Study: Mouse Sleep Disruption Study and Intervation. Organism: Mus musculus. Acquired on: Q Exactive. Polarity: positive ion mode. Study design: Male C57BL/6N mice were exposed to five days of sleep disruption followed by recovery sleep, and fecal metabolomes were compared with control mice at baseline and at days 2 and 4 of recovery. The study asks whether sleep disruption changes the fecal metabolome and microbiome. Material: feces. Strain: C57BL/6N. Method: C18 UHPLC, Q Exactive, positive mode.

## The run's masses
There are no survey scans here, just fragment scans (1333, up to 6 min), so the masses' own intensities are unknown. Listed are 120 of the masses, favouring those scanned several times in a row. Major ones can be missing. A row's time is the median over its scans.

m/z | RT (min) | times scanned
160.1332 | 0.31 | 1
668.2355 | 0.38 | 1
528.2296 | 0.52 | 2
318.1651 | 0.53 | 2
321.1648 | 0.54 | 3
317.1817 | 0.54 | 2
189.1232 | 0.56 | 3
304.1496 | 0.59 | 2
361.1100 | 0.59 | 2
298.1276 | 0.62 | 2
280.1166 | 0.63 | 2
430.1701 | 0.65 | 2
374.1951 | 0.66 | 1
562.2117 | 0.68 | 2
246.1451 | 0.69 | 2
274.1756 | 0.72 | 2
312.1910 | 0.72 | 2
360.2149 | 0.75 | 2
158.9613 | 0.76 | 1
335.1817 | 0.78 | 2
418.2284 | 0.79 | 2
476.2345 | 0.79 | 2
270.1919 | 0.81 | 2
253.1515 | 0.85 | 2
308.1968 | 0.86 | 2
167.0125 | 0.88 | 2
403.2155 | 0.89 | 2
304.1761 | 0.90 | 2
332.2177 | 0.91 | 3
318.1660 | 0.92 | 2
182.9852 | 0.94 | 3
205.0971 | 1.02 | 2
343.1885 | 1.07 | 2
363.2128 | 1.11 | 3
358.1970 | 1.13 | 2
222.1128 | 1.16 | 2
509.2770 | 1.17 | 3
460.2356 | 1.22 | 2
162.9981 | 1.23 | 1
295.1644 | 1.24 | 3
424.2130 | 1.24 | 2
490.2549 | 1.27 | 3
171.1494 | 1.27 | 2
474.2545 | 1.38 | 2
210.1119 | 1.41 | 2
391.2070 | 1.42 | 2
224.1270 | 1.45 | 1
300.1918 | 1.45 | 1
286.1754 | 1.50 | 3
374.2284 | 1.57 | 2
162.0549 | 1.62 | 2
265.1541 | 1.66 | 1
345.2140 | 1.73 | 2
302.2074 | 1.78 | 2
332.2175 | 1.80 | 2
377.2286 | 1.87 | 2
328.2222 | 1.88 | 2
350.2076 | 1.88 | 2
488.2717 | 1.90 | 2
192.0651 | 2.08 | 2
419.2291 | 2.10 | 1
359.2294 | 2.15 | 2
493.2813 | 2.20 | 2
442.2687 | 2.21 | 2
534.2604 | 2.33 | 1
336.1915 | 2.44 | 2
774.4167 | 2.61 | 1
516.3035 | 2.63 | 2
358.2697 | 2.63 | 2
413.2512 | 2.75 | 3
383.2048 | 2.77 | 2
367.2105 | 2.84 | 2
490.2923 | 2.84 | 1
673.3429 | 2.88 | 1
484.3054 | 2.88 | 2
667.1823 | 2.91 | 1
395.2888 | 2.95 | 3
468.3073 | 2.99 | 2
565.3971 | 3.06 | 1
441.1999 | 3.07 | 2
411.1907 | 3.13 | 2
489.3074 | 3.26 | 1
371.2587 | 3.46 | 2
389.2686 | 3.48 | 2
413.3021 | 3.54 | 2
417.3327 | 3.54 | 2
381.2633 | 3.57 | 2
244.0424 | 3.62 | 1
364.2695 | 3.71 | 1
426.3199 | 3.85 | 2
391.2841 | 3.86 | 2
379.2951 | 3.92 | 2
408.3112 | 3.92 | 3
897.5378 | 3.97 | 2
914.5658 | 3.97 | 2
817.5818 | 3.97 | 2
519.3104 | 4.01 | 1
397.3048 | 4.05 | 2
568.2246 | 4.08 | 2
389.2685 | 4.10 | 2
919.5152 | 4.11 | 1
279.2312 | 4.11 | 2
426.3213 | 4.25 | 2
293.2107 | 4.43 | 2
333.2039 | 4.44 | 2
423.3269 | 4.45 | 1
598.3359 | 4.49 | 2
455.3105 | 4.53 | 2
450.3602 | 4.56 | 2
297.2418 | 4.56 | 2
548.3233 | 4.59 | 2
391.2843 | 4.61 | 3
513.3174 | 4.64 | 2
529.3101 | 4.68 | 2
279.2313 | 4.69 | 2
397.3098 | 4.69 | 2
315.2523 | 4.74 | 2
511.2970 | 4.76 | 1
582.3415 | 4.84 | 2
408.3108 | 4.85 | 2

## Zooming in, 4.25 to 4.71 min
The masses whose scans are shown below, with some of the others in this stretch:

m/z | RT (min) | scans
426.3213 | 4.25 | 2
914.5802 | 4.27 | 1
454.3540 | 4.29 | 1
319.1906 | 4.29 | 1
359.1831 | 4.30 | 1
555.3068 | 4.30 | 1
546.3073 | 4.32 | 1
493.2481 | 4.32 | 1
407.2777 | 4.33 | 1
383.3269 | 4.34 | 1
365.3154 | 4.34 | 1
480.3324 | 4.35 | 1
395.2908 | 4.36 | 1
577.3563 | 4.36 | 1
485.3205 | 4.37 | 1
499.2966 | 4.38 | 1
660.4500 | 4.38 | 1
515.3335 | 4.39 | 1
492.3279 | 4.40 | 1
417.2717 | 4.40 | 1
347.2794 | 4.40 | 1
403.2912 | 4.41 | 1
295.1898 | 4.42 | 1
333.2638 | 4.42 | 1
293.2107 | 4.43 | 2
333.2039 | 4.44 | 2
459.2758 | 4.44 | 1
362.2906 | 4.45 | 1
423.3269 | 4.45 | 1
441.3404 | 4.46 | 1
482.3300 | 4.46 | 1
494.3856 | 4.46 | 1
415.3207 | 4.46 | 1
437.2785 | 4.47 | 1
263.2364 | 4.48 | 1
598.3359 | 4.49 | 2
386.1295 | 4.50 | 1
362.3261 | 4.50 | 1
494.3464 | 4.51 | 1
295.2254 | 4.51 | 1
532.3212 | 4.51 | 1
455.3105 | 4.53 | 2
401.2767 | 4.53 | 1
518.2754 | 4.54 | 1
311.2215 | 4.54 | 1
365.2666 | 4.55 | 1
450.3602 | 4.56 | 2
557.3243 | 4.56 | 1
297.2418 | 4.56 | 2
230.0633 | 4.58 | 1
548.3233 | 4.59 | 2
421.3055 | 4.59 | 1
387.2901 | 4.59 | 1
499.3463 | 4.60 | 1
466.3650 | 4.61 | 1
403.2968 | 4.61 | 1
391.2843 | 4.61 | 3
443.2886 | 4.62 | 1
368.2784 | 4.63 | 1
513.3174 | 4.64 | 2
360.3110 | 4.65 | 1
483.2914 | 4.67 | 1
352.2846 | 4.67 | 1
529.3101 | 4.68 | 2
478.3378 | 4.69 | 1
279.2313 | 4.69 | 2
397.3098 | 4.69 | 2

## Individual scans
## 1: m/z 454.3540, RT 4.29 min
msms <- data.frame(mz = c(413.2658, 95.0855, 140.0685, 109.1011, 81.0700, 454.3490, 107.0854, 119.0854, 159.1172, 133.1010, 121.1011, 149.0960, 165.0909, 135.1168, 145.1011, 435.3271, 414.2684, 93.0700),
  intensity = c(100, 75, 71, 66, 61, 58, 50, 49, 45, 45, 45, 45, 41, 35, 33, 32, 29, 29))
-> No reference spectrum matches. Formula: undetermined. By mass alone: 159.1172 C12H15+, 145.1011 C11H13+, 135.1168 C10H15+, 133.1010 C10H13+, 121.1011 C9H13+, 119.0854 C9H11+, 109.1011 C8H13+, 107.0854 C8H11+, 95.0855 C7H11+, 93.0700 C7H9+, 81.0700 C6H9+.

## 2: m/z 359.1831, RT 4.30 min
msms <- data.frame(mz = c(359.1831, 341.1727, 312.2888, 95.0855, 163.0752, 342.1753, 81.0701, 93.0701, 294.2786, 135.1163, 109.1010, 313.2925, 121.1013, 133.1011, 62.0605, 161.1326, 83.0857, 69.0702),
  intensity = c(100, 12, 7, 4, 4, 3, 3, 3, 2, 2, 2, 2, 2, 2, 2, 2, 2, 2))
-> Likely formula C19H28O5 ([M+Na]+, ion C19H28NaO5+). Confidence 0.88.
Fragment ions: 359.1831 C19H28NaO5+ (precursor); 341.1727 C19H26NaO4+ loss of H2O; 163.0752 C10H11O2+; 161.1326 C12H17+; 135.1163 C10H15+; 133.1011 C10H13+; 121.1013 C9H13+; 109.1010 C8H13+; 95.0855 C7H11+; 93.0701 C7H9+; 83.0857 C6H11+; 81.0701 C6H9+; 69.0702 C5H9+

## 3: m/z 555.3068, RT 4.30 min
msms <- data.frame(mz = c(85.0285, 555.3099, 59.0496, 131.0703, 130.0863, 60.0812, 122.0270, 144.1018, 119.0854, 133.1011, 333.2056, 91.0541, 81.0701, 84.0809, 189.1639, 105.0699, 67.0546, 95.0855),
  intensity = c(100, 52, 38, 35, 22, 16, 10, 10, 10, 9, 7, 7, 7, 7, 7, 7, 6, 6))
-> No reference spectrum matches. Ranked ion formulas (unconfirmed): C31H43N2O7+, score 0.25. By mass alone: 133.1011 C10H13+, 131.0703 C6H11O3+, 130.0863 C6H12NO2+, 119.0854 C9H11+, 105.0699 C8H9+, 95.0855 C7H11+, 91.0541 C7H7+, 85.0285 C4H5O2+, 84.0809 C5H10N+, 81.0701 C6H9+, 67.0546 C5H7+, 60.0812 C3H10N+, 59.0496 C3H7O+. Commonly read as 85.0285 (the acylcarnitine marker), though other structures fit.

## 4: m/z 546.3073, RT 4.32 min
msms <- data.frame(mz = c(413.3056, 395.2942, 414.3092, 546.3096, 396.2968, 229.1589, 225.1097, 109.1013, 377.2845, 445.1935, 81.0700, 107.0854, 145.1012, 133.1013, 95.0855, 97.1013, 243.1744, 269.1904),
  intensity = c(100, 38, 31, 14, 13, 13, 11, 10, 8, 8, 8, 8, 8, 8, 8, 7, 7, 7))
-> Ion formula probably C27H48NO8S+.

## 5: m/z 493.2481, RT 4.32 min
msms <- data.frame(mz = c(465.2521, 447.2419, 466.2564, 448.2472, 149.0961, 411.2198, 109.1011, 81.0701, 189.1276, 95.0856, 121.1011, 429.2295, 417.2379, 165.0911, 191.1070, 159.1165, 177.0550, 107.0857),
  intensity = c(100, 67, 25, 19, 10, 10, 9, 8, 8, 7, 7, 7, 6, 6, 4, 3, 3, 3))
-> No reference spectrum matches. Formula: undetermined. Neutral losses: CO to 465.2521, CH2O2 to 447.2419. By mass alone: 121.1011 C9H13+, 109.1011 C8H13+, 95.0856 C7H11+, 81.0701 C6H9+.

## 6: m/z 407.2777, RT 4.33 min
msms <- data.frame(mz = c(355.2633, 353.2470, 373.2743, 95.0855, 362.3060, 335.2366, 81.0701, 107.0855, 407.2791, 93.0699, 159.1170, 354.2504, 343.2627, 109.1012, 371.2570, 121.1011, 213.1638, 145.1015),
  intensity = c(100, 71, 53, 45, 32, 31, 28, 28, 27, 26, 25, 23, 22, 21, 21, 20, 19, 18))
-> The ion is C24H39O5+. Confidence 1.00.
Fragment ions: 407.2791 C24H39O5+ (precursor); 371.2570 C24H35O3+ loss of 2 H2O; 353.2470 C24H33O2+ loss of 3 H2O; 343.2627 C23H35O2+ loss of CH2O2 + H2O; 335.2366 C24H31O+; 213.1638 C16H21+; 159.1170 C12H15+; 145.1015 C11H13+; 121.1011 C9H13+; 109.1012 C8H13+; 107.0855 C8H11+; 95.0855 C7H11+; 93.0699 C7H9+; 81.0701 C6H9+

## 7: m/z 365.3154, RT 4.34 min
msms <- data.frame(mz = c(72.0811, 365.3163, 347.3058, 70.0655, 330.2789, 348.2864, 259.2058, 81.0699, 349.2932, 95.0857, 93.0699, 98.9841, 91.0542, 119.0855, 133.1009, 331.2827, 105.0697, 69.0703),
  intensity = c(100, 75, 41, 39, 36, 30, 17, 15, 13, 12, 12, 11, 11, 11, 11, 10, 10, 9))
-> Ion formula probably C22H41N2O2+. Confidence 0.83.
Fragment ions: 365.3163 C22H41N2O2+ (precursor); 347.3058 C22H39N2O+ loss of H2O; 330.2789 C22H36NO+ loss of H2O + NH3; 133.1009 C10H13+; 119.0855 C9H11+; 105.0697 C8H9+; 95.0857 C7H11+; 93.0699 C7H9+; 91.0542 C7H7+; 81.0699 C6H9+; 72.0811 C4H10N+; 70.0655 C4H8N+; 69.0703 C5H9+

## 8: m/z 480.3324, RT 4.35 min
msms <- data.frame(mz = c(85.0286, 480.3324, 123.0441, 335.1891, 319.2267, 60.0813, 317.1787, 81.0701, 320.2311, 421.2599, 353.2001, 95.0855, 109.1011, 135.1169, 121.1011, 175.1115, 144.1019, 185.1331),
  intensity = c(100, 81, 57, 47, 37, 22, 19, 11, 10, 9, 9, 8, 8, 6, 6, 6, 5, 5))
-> Lipid: CAR 20:4;O2 (C27H45NO6, [M+H]+).
Fragment ions: 480.3324 C27H46NO6+ (precursor); 421.2599 C24H37O6+ loss of C3H9N; 319.2267 C20H31O3+; 185.1331 C14H17+; 175.1115 C12H15O+; 144.1019 C7H14NO2+; 135.1169 C10H15+; 123.0441 C7H7O2+; 121.1011 C9H13+; 109.1011 C8H13+; 95.0855 C7H11+; 85.0286 C4H5O2+; 81.0701 C6H9+; 60.0813 C3H10N+

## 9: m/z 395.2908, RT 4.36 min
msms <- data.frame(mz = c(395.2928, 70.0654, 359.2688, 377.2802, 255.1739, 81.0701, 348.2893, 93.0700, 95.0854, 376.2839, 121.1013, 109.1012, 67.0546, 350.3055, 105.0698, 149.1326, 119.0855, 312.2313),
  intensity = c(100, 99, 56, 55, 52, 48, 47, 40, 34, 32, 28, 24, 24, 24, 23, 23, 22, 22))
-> Ion formula probably C22H39N2O4+. This scan alone may not settle the call. Confidence 0.76.
Fragment ions: 395.2928 C22H39N2O4+ (precursor); 377.2802 C22H37N2O3+ loss of H2O; 359.2688 C22H35N2O2+ loss of 2 H2O; 312.2313 C21H30NO+; 149.1326 C11H17+; 121.1013 C9H13+; 119.0855 C9H11+; 109.1012 C8H13+; 105.0698 C8H9+; 95.0854 C7H11+; 93.0700 C7H9+; 81.0701 C6H9+; 70.0654 C4H8N+; 67.0546 C5H7+

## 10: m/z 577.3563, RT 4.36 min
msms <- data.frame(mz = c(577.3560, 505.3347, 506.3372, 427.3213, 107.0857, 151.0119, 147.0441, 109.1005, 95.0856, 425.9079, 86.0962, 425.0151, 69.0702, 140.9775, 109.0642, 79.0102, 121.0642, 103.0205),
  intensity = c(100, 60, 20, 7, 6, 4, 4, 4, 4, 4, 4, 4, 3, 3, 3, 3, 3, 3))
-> Ion formula probably C27H54NaO11+. This scan alone may not settle the call. Confidence 0.73.
Fragment ions: 577.3560 C27H54NaO11+ (precursor); 147.0441 C9H7O2+; 121.0642 C8H9O+; 109.1005 C8H13+; 109.0642 C7H9O+; 107.0857 C8H11+; 95.0856 C7H11+; 69.0702 C5H9+
Candidates for C27H54O11 [M+Na]+, with the chance of each: 0.32 CCCCCCCCOCCOCCOCCOCCOCCOCCOCCOCCOCCC(=O)O; 0.68 none of these

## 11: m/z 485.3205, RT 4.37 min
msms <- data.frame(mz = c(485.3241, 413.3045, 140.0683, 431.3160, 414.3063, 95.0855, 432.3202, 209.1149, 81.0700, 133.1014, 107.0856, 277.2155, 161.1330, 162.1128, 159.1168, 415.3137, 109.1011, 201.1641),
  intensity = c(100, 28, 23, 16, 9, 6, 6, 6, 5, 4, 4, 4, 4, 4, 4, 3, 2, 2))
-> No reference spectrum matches. Formula: undetermined. By mass alone: 162.1128 C7H16NO3+, 161.1330 C12H17+, 159.1168 C12H15+, 133.1014 C10H13+, 109.1011 C8H13+, 107.0856 C8H11+, 95.0855 C7H11+, 81.0700 C6H9+.

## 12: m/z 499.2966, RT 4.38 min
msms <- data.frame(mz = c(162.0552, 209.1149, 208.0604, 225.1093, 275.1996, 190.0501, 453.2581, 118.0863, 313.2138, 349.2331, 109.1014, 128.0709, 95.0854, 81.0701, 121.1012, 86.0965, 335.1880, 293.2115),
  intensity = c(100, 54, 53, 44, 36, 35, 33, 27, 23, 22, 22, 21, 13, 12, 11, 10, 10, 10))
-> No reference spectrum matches. Formula: undetermined. By mass alone: 128.0709 C6H10NO2+, 121.1012 C9H13+, 118.0863 C5H12NO2+, 109.1014 C8H13+, 95.0854 C7H11+, 86.0965 C5H12N+, 81.0701 C6H9+.

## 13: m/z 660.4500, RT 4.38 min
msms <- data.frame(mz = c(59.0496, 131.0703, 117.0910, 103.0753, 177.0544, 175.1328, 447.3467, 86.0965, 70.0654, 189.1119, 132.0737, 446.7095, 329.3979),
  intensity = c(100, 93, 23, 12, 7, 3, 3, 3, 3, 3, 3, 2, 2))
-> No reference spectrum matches. Ranked ion formulas (unconfirmed): C35H66NO8S+, score 0.68; C38H62NO8+, score 0.11. Assuming C35H66NO8S+: assigned ions: 177.0544 C10H9O3+, 131.0703 C6H11O3+, 117.0910 C6H13O2+, 103.0753 C5H11O2+, 59.0496 C3H7O+.

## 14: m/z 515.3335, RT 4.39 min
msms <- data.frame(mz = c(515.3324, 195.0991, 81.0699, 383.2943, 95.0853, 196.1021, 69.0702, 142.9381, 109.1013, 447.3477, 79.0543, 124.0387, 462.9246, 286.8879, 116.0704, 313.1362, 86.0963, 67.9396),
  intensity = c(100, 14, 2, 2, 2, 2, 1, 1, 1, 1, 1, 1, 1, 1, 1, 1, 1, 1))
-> Ion formula probably C29H48NaO6+. Confidence 0.75.
Fragment ions: 515.3324 C29H48NaO6+ (precursor); 447.3477 C28H47O4+ loss of CHNaO2; 383.2943 C26H39O2+; 195.0991 C9H16NaO3+; 109.1013 C8H13+; 95.0853 C7H11+; 81.0699 C6H9+; 79.0543 C6H7+; 69.0702 C5H9+

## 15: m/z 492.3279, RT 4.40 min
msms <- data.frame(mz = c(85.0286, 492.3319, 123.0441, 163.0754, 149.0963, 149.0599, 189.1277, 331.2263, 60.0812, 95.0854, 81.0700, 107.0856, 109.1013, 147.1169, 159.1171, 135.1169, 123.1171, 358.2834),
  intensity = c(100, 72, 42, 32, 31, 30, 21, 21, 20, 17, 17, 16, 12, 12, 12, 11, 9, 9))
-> Likely formula C28H45NO6 ([M+H]+, ion C28H46NO6+). Confidence 0.85.
Fragment ions: 492.3319 C28H46NO6+ (precursor); 331.2263 C21H31O3+; 189.1277 C13H17O+; 163.0754 C10H11O2+; 159.1171 C12H15+; 149.0963 C10H13O+; 149.0599 C9H9O2+; 147.1169 C11H15+; 135.1169 C10H15+; 123.1171 C9H15+; 123.0441 C7H7O2+; 109.1013 C8H13+; 107.0856 C8H11+; 95.0854 C7H11+; 85.0286 C4H5O2+; 81.0700 C6H9+; 60.0812 C3H10N+
Candidates for C28H45NO6 [M+H]+, with the chance of each: 0.18 C[N+](C)(C)CC(CC(=O)[O-])OC(=O)CCCCCC=CCCCCCCCc1cc(O)cc(O)c1 (in silico); 0.82 none of these

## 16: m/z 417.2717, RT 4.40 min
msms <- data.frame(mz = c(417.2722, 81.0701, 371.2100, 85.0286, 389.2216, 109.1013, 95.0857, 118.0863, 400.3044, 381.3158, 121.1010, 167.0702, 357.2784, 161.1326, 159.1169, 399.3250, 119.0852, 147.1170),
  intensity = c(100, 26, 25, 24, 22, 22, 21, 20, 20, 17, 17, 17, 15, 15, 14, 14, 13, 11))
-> Ion formula probably C24H37N2O4+. This ion alone may not settle the call. Confidence 0.58.
Fragment ions: 417.2722 C24H37N2O4+ (precursor); 371.2100 C22H29NO4+•; 167.0702 C9H11O3+; 161.1326 C12H17+; 159.1169 C12H15+; 147.1170 C11H15+; 121.1010 C9H13+; 119.0852 C9H11+; 118.0863 C5H12NO2+; 109.1013 C8H13+; 95.0857 C7H11+; 85.0286 C4H5O2+; 81.0701 C6H9+

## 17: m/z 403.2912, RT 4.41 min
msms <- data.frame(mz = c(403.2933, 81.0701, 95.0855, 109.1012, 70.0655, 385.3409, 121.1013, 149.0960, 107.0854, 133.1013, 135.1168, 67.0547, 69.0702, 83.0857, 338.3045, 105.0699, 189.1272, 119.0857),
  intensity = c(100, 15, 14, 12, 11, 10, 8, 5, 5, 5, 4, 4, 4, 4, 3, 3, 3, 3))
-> Ion formula probably C22H40N2NaO3+. This ion alone may not settle the call. Confidence 0.71.
Fragment ions: 403.2933 C22H40N2NaO3+ (precursor); 338.3045 C21H40NO2+ loss of CNNaO; 189.1272 C13H17O+; 149.0960 C10H13O+; 135.1168 C10H15+; 133.1013 C10H13+; 121.1013 C9H13+; 119.0857 C9H11+; 109.1012 C8H13+; 107.0854 C8H11+; 105.0699 C8H9+; 95.0855 C7H11+; 83.0857 C6H11+; 81.0701 C6H9+; 70.0655 C4H8N+; 69.0702 C5H9+; 67.0547 C5H7+

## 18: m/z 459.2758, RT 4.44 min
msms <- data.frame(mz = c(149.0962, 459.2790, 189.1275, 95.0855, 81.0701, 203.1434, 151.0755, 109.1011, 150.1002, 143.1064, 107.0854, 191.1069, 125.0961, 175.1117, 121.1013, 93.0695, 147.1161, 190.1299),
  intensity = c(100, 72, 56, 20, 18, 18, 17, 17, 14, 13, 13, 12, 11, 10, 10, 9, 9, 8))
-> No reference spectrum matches. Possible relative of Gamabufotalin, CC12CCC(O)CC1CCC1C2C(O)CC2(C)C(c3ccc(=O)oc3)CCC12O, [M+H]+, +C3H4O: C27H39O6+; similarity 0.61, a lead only. Ranked ion formulas (unconfirmed): C27H39O6+, score 0.13. By mass alone: 149.0962 C10H13O+, 147.1161 C11H15+, 125.0961 C8H13O+, 121.1013 C9H13+, 109.1011 C8H13+, 107.0854 C8H11+, 95.0855 C7H11+, 93.0695 C7H9+, 81.0701 C6H9+.

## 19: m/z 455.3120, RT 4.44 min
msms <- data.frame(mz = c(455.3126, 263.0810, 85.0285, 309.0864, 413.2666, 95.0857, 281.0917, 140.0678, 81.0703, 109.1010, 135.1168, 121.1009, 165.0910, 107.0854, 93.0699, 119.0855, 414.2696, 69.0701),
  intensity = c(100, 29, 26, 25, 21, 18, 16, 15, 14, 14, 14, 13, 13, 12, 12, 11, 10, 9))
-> Ion formula probably C27H44NaO4+. This ion alone may not settle the call. Confidence 0.86.
Fragment ions: 455.3126 C27H44NaO4+ (precursor); 413.2666 C24H38NaO4+ loss of C3H6; 165.0910 C10H13O2+; 135.1168 C10H15+; 121.1009 C9H13+; 119.0855 C9H11+; 109.1010 C8H13+; 107.0854 C8H11+; 95.0857 C7H11+; 93.0699 C7H9+; 85.0285 C4H5O2+; 81.0703 C6H9+; 69.0701 C5H9+

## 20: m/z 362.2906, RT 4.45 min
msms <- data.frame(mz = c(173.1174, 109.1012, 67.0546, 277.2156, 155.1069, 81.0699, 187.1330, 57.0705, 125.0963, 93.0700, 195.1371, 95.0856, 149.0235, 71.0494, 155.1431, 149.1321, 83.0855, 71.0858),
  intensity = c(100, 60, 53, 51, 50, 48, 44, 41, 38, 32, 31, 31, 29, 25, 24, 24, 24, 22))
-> The ion is C19H40NO5+. Confidence 1.00. Likely class: Fatty Acyls.
Fragment ions: 277.2156 C18H29O2+; 195.1371 C12H19O2+; 187.1330 C10H19O3+; 173.1174 C9H17O3+; 155.1431 C10H19O+; 155.1069 C9H15O2+; 149.1321 C11H17+; 125.0963 C8H13O+; 109.1012 C8H13+; 95.0856 C7H11+; 93.0700 C7H9+; 83.0855 C6H11+; 81.0699 C6H9+; 71.0858 C5H11+; 71.0494 C4H7O+; 67.0546 C5H7+; 57.0705 C4H9+

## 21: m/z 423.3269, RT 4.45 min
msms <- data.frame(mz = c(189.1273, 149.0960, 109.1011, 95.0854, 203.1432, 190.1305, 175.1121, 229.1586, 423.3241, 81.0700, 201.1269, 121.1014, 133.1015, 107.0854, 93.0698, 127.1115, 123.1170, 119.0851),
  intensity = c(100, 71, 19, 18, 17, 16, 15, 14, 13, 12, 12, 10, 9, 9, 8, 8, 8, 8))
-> Ion formula probably C29H43O2+. Confidence 0.84.
Fragment ions: 423.3241 C29H43O2+ (precursor); 229.1586 C16H21O+; 203.1432 C14H19O+; 201.1269 C14H17O+; 189.1273 C13H17O+; 175.1121 C12H15O+; 149.0960 C10H13O+; 133.1015 C10H13+; 127.1115 C8H15O+; 123.1170 C9H15+; 121.1014 C9H13+; 119.0851 C9H11+; 109.1011 C8H13+; 107.0854 C8H11+; 95.0854 C7H11+; 93.0698 C7H9+; 81.0700 C6H9+

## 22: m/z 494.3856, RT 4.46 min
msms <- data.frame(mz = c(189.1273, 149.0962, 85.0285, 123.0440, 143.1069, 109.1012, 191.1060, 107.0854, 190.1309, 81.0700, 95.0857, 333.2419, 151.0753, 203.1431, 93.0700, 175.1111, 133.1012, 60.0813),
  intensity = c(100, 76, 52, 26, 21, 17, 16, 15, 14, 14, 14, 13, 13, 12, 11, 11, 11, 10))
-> [M+H]+ of CAR 22:3;O, C29H51NO5 (rule-based lipid annotation).
Fragment ions: 333.2419 C21H33O3+; 203.1431 C14H19O+; 191.1060 C12H15O2+; 189.1273 C13H17O+; 175.1111 C12H15O+; 151.0753 C9H11O2+; 149.0962 C10H13O+; 143.1069 C8H15O2+; 133.1012 C10H13+; 123.0440 C7H7O2+; 109.1012 C8H13+; 107.0854 C8H11+; 95.0857 C7H11+; 93.0700 C7H9+; 85.0285 C4H5O2+; 81.0700 C6H9+; 60.0813 C3H10N+

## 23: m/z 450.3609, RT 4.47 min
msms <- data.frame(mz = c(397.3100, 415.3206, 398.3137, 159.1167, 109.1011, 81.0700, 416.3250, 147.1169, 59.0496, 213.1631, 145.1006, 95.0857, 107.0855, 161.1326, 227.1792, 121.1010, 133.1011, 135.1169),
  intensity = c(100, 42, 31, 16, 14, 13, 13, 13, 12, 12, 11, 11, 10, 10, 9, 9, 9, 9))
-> Likely formula C27H44O4 ([M+NH4]+, ion C27H48NO4+). Confidence 0.90.
Fragment ions: 415.3206 C27H43O3+ loss of H2O + NH3; 397.3100 C27H41O2+ loss of 2 H2O + NH3; 227.1792 C17H23+; 213.1631 C16H21+; 161.1326 C12H17+; 159.1167 C12H15+; 147.1169 C11H15+; 145.1006 C11H13+; 135.1169 C10H15+; 133.1011 C10H13+; 121.1010 C9H13+; 109.1011 C8H13+; 107.0855 C8H11+; 95.0857 C7H11+; 81.0700 C6H9+; 59.0496 C3H7O+
Candidates for C27H44O4 [M+NH4]+, with the chance of each: 0.17 3beta,7alpha-Dihydroxy-5-cholestenoate, CC(CCCC(C)C1CCC2C3C(O)C=C4CC(O)CCC4(C)C3CCC12C)C(=O)O; 0.03 CC(CCCC(C)C1CCC2C3=CCC4CC(O)CCC4(C)C3CC(O)C21C)C(=O)O (in silico); 0.80 none of these

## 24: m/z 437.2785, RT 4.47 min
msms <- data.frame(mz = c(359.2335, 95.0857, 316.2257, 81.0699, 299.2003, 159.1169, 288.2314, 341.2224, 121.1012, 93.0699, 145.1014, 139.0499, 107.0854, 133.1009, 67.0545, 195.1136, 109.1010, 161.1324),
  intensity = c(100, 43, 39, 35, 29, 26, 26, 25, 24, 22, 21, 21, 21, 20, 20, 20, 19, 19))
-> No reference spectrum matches. Ranked ion formulas (unconfirmed): C27H37N2O3+, score 0.29. Neutral losses: C6H6 to 359.2335. By mass alone: 161.1324 C12H17+, 159.1169 C12H15+, 145.1014 C11H13+, 139.0499 C6H7N2O2+, 133.1009 C10H13+, 121.1012 C9H13+, 109.1010 C8H13+, 107.0854 C8H11+, 95.0857 C7H11+, 93.0699 C7H9+, 81.0699 C6H9+, 67.0545 C5H7+.

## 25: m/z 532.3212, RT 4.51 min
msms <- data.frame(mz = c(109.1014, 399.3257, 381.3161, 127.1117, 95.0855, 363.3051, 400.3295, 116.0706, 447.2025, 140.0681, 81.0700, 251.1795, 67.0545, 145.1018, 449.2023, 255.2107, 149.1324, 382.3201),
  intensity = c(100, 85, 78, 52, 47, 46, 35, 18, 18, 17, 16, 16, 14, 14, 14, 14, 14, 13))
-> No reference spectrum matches. Formula: undetermined. By mass alone: 149.1324 C11H17+, 145.1018 C11H13+, 116.0706 C5H10NO2+, 109.1014 C8H13+, 95.0855 C7H11+, 81.0700 C6H9+, 67.0545 C5H7+.

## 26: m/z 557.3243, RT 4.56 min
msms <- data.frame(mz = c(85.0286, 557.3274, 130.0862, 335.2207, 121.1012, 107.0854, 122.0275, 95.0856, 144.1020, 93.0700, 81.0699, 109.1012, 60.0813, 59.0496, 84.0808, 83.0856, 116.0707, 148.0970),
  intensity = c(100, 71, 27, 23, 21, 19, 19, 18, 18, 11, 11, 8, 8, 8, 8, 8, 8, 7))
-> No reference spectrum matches. Formula: undetermined. By mass alone: 148.0970 C6H14NO3+, 144.1020 C7H14NO2+, 121.1012 C9H13+, 116.0707 C5H10NO2+, 109.1012 C8H13+, 107.0854 C8H11+, 95.0856 C7H11+, 93.0700 C7H9+, 85.0286 C4H5O2+, 84.0808 C5H10N+, 83.0856 C6H11+, 81.0699 C6H9+, 60.0813 C3H10N+, 59.0496 C3H7O+. Commonly read as 85.0286 (the acylcarnitine marker), though other structures fit.

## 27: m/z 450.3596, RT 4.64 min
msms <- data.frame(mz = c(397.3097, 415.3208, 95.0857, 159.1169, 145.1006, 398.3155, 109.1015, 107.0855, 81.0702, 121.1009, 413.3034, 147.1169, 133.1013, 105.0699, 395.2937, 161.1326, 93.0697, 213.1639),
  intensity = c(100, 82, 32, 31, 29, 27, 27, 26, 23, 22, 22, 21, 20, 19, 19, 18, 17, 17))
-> Likely formula C27H44O4 ([M+NH4]+, ion C27H48NO4+). Confidence 0.87. Likely class: Steroids and steroid derivatives.
Fragment ions: 415.3208 C27H43O3+ loss of H2O + NH3; 397.3097 C27H41O2+ loss of 2 H2O + NH3; 213.1639 C16H21+; 161.1326 C12H17+; 159.1169 C12H15+; 147.1169 C11H15+; 145.1006 C11H13+; 133.1013 C10H13+; 121.1009 C9H13+; 109.1015 C8H13+; 107.0855 C8H11+; 105.0699 C8H9+; 95.0857 C7H11+; 93.0697 C7H9+; 81.0702 C6H9+
Candidates for C27H44O4 [M+NH4]+, with the chance of each: 0.17 3beta,7alpha-Dihydroxy-5-cholestenoate, CC(CCCC(C)C1CCC2C3C(O)C=C4CC(O)CCC4(C)C3CCC12C)C(=O)O; 0.03 CC(CCCC(C)C1CCC2C3=CCC4CC(O)CCC4(C)C3CC(O)C21C)C(=O)O (in silico); 0.80 none of these

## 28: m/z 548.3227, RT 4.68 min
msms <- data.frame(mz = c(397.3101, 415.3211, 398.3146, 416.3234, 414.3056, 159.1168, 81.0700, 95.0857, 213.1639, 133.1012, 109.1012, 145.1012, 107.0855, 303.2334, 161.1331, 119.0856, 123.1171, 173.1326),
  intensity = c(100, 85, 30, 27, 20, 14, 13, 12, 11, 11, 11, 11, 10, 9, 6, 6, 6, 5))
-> The ion is C27H50NO8S+.

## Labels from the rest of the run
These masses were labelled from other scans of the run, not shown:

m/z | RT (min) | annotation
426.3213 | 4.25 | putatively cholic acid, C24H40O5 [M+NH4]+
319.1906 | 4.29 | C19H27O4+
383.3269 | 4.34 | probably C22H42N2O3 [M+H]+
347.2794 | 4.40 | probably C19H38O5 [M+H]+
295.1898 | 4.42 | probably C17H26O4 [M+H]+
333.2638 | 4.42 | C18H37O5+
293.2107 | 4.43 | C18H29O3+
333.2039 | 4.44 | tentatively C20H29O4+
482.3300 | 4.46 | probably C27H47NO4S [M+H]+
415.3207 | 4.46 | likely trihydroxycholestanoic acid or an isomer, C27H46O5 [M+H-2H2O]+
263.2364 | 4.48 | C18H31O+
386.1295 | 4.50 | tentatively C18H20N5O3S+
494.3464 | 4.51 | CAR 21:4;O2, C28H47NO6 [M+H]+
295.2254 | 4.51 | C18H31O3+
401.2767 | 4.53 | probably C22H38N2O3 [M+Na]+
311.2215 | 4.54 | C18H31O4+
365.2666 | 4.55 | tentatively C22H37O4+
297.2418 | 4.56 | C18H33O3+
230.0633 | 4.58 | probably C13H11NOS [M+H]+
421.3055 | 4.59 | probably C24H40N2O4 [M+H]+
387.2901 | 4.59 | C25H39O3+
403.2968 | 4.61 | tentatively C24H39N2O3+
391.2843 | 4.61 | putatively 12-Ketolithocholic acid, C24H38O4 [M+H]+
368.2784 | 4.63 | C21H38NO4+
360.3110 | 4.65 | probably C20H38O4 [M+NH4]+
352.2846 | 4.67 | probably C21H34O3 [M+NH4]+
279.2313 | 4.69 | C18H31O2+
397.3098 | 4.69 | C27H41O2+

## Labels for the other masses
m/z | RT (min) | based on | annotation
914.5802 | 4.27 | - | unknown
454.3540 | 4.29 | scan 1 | unknown
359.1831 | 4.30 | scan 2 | probably C19H28O5 [M+Na]+
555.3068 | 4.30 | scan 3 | unknown
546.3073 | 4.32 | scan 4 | tentatively C27H48NO8S+
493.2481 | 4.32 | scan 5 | unknown
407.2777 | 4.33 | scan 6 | C24H39O5+
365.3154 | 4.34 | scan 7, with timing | probably [M+H-H2O]+ of the molecule that gives 383.3269 (C22H42N2O3)
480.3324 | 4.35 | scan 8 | CAR 20:4;O2, C27H45NO6 [M+H]+
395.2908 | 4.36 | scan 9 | tentatively C22H39N2O4+
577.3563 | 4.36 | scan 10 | tentatively C27H54NaO11+
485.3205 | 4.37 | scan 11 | unknown
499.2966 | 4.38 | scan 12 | unknown
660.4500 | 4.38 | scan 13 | unknown
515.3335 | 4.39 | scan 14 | tentatively C29H48NaO6+
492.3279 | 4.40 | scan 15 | probably C28H45NO6 [M+H]+
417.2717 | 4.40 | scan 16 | tentatively C24H37N2O4+
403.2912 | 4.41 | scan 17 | tentatively C22H40N2NaO3+
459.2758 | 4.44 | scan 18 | unknown
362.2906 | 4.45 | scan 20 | C19H40NO5+
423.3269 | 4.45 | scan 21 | tentatively C29H43O2+
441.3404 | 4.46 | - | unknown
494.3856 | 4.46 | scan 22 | CAR 22:3;O, C29H51NO5 [M+H]+
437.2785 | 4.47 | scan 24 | unknown
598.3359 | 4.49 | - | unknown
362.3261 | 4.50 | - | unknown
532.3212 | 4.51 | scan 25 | unknown
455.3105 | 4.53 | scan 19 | tentatively C27H44NaO4+
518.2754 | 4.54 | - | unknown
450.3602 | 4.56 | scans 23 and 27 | probably C27H44O4 [M+NH4]+
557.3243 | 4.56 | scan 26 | unknown
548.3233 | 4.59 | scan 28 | probably C27H50NO8S+
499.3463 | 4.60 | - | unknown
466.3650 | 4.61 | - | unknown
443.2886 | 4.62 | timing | probably [M+Na]+ of the molecule that gives 421.3055 (C24H40N2O4)
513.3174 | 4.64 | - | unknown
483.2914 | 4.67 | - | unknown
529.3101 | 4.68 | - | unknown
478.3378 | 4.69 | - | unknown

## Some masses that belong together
- At 4.34 min, 2 masses probably come from one molecule, C22H42N2O3: 383.3269 [M+H]+ and 365.3154 [M+H-H2O]+.
- At 4.59 min, 2 masses probably come from one molecule, C24H40N2O4: 421.3055 [M+H]+ and 443.2886 [M+Na]+.